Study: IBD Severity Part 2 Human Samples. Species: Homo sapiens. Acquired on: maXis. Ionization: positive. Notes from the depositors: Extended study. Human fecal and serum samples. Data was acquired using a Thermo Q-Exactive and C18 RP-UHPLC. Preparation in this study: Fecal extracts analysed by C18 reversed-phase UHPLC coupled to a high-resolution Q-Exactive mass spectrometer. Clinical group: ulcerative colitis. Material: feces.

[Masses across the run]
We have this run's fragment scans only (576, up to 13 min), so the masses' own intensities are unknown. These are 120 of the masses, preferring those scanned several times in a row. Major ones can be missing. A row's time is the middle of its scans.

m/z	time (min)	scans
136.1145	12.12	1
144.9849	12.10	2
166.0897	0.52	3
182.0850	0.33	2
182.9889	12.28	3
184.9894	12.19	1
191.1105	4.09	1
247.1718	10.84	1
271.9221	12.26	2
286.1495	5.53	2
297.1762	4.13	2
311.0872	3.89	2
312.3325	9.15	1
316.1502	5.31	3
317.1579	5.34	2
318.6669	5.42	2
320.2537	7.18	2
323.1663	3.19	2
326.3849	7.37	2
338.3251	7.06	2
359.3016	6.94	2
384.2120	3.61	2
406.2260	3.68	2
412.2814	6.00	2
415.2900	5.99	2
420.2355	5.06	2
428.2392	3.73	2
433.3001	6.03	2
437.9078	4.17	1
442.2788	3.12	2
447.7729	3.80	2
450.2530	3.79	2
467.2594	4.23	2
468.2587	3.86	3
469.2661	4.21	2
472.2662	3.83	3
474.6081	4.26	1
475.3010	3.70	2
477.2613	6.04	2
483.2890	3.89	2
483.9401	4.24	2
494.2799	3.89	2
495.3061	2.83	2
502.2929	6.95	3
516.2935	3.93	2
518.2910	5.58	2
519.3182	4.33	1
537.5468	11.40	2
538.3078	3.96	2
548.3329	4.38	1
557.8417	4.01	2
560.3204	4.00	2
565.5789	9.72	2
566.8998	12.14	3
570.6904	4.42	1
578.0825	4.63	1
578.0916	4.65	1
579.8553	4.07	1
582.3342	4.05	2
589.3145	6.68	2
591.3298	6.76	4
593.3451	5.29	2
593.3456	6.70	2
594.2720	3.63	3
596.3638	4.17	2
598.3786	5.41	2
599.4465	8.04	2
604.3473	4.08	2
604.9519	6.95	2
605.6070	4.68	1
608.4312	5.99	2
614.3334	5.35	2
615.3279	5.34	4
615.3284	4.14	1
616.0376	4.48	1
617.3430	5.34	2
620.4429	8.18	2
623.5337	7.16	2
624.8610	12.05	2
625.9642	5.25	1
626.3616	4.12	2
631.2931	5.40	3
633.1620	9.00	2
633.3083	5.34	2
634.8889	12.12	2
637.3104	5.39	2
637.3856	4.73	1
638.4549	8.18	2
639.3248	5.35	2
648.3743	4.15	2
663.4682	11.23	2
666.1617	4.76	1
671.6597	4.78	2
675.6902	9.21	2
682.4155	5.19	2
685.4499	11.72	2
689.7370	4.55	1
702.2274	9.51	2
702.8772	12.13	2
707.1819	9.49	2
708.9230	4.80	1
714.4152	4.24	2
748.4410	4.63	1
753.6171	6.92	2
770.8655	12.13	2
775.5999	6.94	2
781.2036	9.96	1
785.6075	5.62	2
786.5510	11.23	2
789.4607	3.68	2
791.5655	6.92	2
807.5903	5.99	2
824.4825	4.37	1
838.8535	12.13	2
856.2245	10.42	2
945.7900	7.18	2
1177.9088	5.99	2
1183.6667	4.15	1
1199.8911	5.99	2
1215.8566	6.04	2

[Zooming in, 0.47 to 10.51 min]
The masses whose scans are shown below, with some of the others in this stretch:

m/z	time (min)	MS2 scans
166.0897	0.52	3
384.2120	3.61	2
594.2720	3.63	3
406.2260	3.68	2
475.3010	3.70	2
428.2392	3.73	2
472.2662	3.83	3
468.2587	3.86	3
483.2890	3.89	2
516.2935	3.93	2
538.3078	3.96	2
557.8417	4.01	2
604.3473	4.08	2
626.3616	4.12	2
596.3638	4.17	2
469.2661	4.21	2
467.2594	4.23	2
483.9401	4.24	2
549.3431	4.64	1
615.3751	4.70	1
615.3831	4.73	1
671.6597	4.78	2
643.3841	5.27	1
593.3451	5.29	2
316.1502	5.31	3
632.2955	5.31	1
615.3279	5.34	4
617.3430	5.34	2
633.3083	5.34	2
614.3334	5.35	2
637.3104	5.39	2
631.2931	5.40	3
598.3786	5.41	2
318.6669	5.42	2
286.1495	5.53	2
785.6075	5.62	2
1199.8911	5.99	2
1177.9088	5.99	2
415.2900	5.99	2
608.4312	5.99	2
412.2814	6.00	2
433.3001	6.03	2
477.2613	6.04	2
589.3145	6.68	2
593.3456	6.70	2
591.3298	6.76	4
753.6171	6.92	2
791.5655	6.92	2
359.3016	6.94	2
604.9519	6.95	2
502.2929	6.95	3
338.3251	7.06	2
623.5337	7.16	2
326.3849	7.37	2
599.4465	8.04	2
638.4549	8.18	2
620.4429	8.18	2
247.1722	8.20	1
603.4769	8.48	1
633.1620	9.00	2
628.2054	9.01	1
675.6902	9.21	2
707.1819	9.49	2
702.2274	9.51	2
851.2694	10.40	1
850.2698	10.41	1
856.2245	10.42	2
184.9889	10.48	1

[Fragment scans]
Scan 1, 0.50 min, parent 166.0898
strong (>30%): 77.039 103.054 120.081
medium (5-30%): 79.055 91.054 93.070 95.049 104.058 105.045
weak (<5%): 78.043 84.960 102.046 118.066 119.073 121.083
Tentatively Phenylalanine, NC(Cc1ccccc1)C(=O)O or a related isomer (C9H11NO2, [M+H]+). Estimated probability 0.54.
Chance of each structure for C9H11NO2 [M+H]+:
- Phenylalanine, NC(Cc1ccccc1)C(=O)O, p=36%
- something else, p=64%
Assigned peaks:
- 77.039: C6H5+ loss of C3H7NO2
- 79.055: C6H7+ loss of C3H5NO2
- 91.054: C7H7+ loss of C2H5NO2
- 93.070: C7H9+ loss of C2H3NO2
- 95.049: C6H7O+ loss of C3H5NO
- 103.054: C8H7+ loss of CH5NO2
- 118.066: C8H8N+ loss of CH4O2
- 120.081: C8H10N+ loss of CH2O2

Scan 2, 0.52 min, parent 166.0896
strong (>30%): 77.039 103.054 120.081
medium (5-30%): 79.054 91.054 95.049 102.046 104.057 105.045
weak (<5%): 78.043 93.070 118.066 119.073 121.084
Tentatively Phenylalanine, NC(Cc1ccccc1)C(=O)O or a related isomer (C9H11NO2, [M+H]+). Estimated probability 0.54.
Chance of each structure for C9H11NO2 [M+H]+:
- Phenylalanine, NC(Cc1ccccc1)C(=O)O, p=36%
- something else, p=64%
Assigned peaks:
- 77.039: C6H5+ loss of C3H7NO2
- 79.054: C6H7+ loss of C3H5NO2
- 91.054: C7H7+ loss of C2H5NO2
- 93.070: C7H9+ loss of C2H3NO2
- 95.049: C6H7O+ loss of C3H5NO
- 103.054: C8H7+ loss of CH5NO2
- 118.066: C8H8N+ loss of CH4O2
- 120.081: C8H10N+ loss of CH2O2

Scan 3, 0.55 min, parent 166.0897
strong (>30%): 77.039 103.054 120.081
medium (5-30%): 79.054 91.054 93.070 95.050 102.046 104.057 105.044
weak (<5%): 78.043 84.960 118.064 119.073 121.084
Tentatively Phenylalanine, NC(Cc1ccccc1)C(=O)O or a related isomer (C9H11NO2, [M+H]+). Estimated probability 0.53.
Chance of each structure for C9H11NO2 [M+H]+:
- Phenylalanine, NC(Cc1ccccc1)C(=O)O, p=36%
- something else, p=64%
Assigned peaks:
- 77.039: C6H5+ loss of C3H7NO2
- 79.054: C6H7+ loss of C3H5NO2
- 91.054: C7H7+ loss of C2H5NO2
- 93.070: C7H9+ loss of C2H3NO2
- 95.050: C6H7O+ loss of C3H5NO
- 103.054: C8H7+ loss of CH5NO2
- 120.081: C8H10N+ loss of CH2O2

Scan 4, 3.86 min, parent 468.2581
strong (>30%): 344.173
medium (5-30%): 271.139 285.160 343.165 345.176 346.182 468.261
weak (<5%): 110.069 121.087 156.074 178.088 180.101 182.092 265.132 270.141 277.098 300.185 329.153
Ion formula probably C31H34NO3+. Possibly formed in the source. Estimated probability 0.73.
Assigned peaks:
- 180.101: C10H14NO2+
- 285.160: C22H21+
- 343.165: C24H23O2+

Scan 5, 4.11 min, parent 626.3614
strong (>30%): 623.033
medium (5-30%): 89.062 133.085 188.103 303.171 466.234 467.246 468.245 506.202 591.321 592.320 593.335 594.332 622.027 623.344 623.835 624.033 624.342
Ion formula probably C34H49N4O7+. What was isolated is the M+1 isotope of that ion.

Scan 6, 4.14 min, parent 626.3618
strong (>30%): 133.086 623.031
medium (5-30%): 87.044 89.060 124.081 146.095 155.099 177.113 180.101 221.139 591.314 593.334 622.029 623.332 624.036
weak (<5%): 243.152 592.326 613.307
Ion formula probably C29H56NO11S+. The call may need more than this one scan.

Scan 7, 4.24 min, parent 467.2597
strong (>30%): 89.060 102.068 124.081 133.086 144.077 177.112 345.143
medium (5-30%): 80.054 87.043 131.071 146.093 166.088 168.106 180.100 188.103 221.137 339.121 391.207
Ion formula probably C27H40KO4+. This ion alone may not settle the call. Estimated probability 0.61.
Assigned peaks:
- 87.043: C4H7O2+
- 131.071: C6H11O3+
- 345.143: C18H26KO4+

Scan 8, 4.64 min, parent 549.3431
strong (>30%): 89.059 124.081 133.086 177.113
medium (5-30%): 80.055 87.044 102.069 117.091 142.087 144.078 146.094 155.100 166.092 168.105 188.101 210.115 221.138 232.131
Ion formula probably C32H45N4O4+. This scan alone may not settle the call. Estimated probability 0.62.
Assigned peaks:
- 87.044: C4H7O2+
- 117.091: C6H13O2+
- 142.087: C7H12NO2+
- 188.101: C7H14N3O3+
- 232.131: C14H18NO2+

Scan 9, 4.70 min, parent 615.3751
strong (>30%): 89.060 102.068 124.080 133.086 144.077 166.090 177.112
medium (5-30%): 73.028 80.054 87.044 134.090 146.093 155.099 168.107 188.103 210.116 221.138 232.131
Likely formula C32H54O11 ([M+H]+, ion C32H55O11+). This scan alone may not settle the call. Estimated probability 0.82.
Assigned peaks:
- 73.028: C3H5O2+
- 87.044: C4H7O2+
- 89.060: C4H9O2+
- 221.138: C10H21O5+

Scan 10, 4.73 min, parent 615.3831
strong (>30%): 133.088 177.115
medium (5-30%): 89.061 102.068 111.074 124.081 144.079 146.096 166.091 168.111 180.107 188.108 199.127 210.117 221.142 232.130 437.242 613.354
Ion formula probably C32H55O11+. This scan alone may not settle the call. Much of the strong signal is not assigned to this ion.

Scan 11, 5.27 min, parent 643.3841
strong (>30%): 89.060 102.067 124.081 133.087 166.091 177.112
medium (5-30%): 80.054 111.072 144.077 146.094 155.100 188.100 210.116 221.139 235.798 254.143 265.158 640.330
Ion formula probably C30H59O14+. Estimated probability 0.76.
Assigned peaks:
- 89.060: C4H9O2+
- 221.139: C10H21O5+
- 265.158: C19H21O+

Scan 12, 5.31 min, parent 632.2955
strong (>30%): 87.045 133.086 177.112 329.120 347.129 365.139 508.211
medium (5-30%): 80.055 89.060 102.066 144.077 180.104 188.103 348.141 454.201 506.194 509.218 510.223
Ion formula probably C35H42N3O8+. Estimated probability 0.56.
Chance of each structure for C35H41N3O8 [M+H]+:
- COc1ccc(CNC2CCCCC2)cc1-c1ccc(O)c2c1CC1CC3C(N(C)C)C(=O)C(C(N)=O)=C(O)C3(O)C(=O)C1=C2O, p=25%
- something else, p=75%
Assigned peaks:
- 87.045: C4H7O2+
- 102.066: C3H8N3O+
- 329.120: C15H21O8+
- 454.201: C29H28NO4+
- 508.211: C32H30NO5+
- 509.218: C29H33O8+

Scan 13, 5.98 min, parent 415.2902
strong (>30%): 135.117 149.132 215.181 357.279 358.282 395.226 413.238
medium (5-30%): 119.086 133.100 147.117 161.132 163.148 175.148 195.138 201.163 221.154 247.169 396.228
Ion formula probably C26H39O4+. Possibly formed in the source. Estimated probability 0.88.
Assigned peaks:
- 119.086: C9H11+
- 135.117: C10H15+
- 147.117: C11H15+
- 149.132: C11H17+
- 161.132: C12H17+
- 163.148: C12H19+
- 175.148: C13H19+
- 195.138: C12H19O2+
- 201.163: C15H21+
- 221.154: C14H21O2+
- 247.169: C16H23O2+
- 357.279: C24H37O2+ loss of C2H2O2

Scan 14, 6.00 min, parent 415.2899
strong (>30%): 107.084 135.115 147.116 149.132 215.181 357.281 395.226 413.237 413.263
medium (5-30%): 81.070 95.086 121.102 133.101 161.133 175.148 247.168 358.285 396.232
Ion formula probably C26H39O4+. Possibly formed in the source. Estimated probability 0.80.
Assigned peaks:
- 81.070: C6H9+
- 95.086: C7H11+
- 107.084: C8H11+
- 121.102: C9H13+
- 135.115: C10H15+
- 147.116: C11H15+
- 149.132: C11H17+
- 161.133: C12H17+
- 175.148: C13H19+
- 247.168: C16H23O2+
- 357.281: C24H37O2+ loss of C2H2O2

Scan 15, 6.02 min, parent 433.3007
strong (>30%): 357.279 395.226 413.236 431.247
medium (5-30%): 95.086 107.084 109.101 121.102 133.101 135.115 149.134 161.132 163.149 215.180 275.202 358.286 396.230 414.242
Ion formula probably C26H41O5+. Much of the strong signal is not assigned to this ion.

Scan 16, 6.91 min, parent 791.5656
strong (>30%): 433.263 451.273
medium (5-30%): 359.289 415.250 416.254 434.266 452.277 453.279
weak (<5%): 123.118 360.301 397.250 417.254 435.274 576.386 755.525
Ion formula C48H80KO6+; adduct and structure open. This ion alone may not settle the call.

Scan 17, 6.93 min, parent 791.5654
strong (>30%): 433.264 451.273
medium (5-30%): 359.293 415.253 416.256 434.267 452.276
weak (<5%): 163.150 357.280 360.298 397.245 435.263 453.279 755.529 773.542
Ion formula C48H80KO6+; adduct and structure open. This ion alone may not settle the call. Much of the strong signal is not assigned to this ion.

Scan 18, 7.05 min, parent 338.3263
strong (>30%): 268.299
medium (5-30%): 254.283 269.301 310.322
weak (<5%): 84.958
Ion formula probably C19H40N5+. This scan alone may not settle the call. Estimated probability 0.76.
Assigned peaks:
- 254.283: C17H36N+ loss of C2H4N4

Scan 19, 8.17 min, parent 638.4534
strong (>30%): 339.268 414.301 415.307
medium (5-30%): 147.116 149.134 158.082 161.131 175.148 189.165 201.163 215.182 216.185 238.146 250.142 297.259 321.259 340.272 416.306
Likely formula C39H59NO6 ([M+H]+, ion C39H60NO6+). Estimated probability 0.74.
Chance of each structure for C39H59NO6 [M+H]+:
- CC(C)Cc1ccc(C(C)C(=O)OC2CCC3(C)C(C2)CC(O)C2C3CCC3(C)C(C(C)CCC(=O)NCC(=O)O)CCC23)cc1 (in silico), p=14%
- CC(C)Cc1ccc(C(C)C(=O)OC2CC3CC(O)CCC3(C)C3CCC4(C)C(C(C)CCC(=O)NCC(=O)O)CCC4C23)cc1 (in silico), p=4%
- something else, p=82%
Assigned peaks:
- 147.116: C11H15+
- 158.082: C7H12NO3+
- 161.131: C12H17+
- 175.148: C13H19+
- 189.165: C14H21+
- 201.163: C15H21+
- 250.142: C14H20NO3+
- 297.259: C22H33+
- 339.268: C24H35O+
- 414.301: C26H40NO3+

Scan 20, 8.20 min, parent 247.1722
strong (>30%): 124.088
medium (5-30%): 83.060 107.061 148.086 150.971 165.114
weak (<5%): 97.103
Ion formula probably C16H23O2+. Estimated probability 0.54.

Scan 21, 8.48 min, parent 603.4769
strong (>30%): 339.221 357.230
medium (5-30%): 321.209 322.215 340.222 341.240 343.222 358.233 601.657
Ion formula probably C36H68KO4+. This ion alone may not settle the call. Much of the strong signal is not assigned to this ion.

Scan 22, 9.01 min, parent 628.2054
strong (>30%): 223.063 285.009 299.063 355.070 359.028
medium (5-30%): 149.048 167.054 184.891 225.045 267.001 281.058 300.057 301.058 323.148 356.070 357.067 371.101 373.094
Likely siloxane background ion. Estimated probability 0.95.

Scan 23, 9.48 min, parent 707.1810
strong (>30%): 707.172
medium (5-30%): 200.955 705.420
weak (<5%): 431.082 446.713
Ion formula C30H36NaO18+; adduct and structure open. This ion alone may not settle the call.

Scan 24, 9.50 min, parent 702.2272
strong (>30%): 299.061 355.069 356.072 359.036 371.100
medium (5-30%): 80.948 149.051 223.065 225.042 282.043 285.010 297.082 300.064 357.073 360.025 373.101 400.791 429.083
Likely siloxane background ion. Estimated probability 0.95.

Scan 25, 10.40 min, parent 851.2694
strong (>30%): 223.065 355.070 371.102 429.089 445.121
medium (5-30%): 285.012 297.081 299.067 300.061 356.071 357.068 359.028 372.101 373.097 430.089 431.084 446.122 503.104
Likely siloxane background ion. Estimated probability 0.95.

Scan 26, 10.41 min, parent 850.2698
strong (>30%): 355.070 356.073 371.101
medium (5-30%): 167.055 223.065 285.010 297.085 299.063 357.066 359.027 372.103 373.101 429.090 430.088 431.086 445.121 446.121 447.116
Likely siloxane background ion. Estimated probability 0.95.

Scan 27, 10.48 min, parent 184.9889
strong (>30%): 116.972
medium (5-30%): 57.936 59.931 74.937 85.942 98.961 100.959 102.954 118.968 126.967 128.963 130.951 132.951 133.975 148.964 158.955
Likely inorganic or metal-containing ion. Estimated probability 0.80.

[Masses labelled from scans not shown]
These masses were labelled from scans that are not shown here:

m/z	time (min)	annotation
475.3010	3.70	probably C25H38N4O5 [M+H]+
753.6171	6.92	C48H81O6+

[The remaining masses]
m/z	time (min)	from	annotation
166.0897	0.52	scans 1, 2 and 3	tentatively Phenylalanine or an isomer, C9H11NO2 [M+H]+
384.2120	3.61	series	probably a PEG-type polymer or detergent, in a series with steps of C2H4O
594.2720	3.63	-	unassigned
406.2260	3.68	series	probably a PEG-type polymer or detergent, in a series with steps of C2H4O
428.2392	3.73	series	probably a PEG-type polymer or detergent, in a series with steps of C2H4O
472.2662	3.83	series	probably a PEG-type polymer or detergent, in a series with steps of C2H4O
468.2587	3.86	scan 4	tentatively C31H34NO3+
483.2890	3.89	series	probably a PEG-type polymer or detergent, in a series with steps of C2H4O
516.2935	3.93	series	probably a PEG-type polymer or detergent, in a series with steps of C2H4O
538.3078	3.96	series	probably a PEG-type polymer or detergent, in a series with steps of C2H4O
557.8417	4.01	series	probably a PEG-type polymer or detergent, in a series with steps of C2H4O
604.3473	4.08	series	probably a PEG-type polymer or detergent, in a series with steps of C2H4O
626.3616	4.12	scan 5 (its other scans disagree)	perhaps an isotope peak of C34H49N4O7+, in a PEG-type series, so probably a contaminant
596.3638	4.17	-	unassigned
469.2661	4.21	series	probably a PEG-type polymer or detergent, in a series with steps of C2H4O
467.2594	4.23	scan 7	tentatively C27H40KO4+
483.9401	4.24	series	probably a PEG-type polymer or detergent, in a series with steps of C2H4O
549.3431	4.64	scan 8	tentatively C32H45N4O4+
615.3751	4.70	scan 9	probably C32H54O11 [M+H]+
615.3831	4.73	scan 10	tentatively C32H55O11+ (the spectrum may be mixed)
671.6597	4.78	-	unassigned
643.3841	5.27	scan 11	tentatively C30H59O14+
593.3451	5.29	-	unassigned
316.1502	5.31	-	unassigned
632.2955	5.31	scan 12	tentatively C35H42N3O8+
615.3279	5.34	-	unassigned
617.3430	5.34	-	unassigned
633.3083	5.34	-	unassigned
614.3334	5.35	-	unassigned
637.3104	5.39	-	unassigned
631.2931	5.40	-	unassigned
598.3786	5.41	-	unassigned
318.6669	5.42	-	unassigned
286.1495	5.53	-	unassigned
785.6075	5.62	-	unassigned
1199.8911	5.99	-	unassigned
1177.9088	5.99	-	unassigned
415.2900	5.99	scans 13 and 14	tentatively C26H39O4+
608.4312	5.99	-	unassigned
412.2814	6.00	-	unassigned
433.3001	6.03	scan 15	tentatively C26H41O5+ (the spectrum may be mixed)
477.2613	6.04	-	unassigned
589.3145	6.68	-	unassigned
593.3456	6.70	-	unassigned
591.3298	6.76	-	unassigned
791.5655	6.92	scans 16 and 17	probably C48H80KO6+
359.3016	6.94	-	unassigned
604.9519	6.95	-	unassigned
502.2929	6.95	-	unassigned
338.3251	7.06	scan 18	tentatively C19H40N5+
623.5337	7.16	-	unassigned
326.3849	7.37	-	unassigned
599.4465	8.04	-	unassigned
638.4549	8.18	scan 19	probably C39H59NO6 [M+H]+
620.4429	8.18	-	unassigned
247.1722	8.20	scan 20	tentatively C16H23O2+
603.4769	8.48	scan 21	tentatively C36H68KO4+ (the spectrum may be mixed)
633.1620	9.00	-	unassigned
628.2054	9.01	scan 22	probably a siloxane background ion
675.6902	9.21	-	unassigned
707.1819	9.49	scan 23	probably C30H36NaO18+
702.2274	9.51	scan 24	probably a siloxane background ion
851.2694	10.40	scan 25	probably a siloxane background ion
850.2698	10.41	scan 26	probably a siloxane background ion
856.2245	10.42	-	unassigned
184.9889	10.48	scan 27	probably an inorganic or metal-containing ion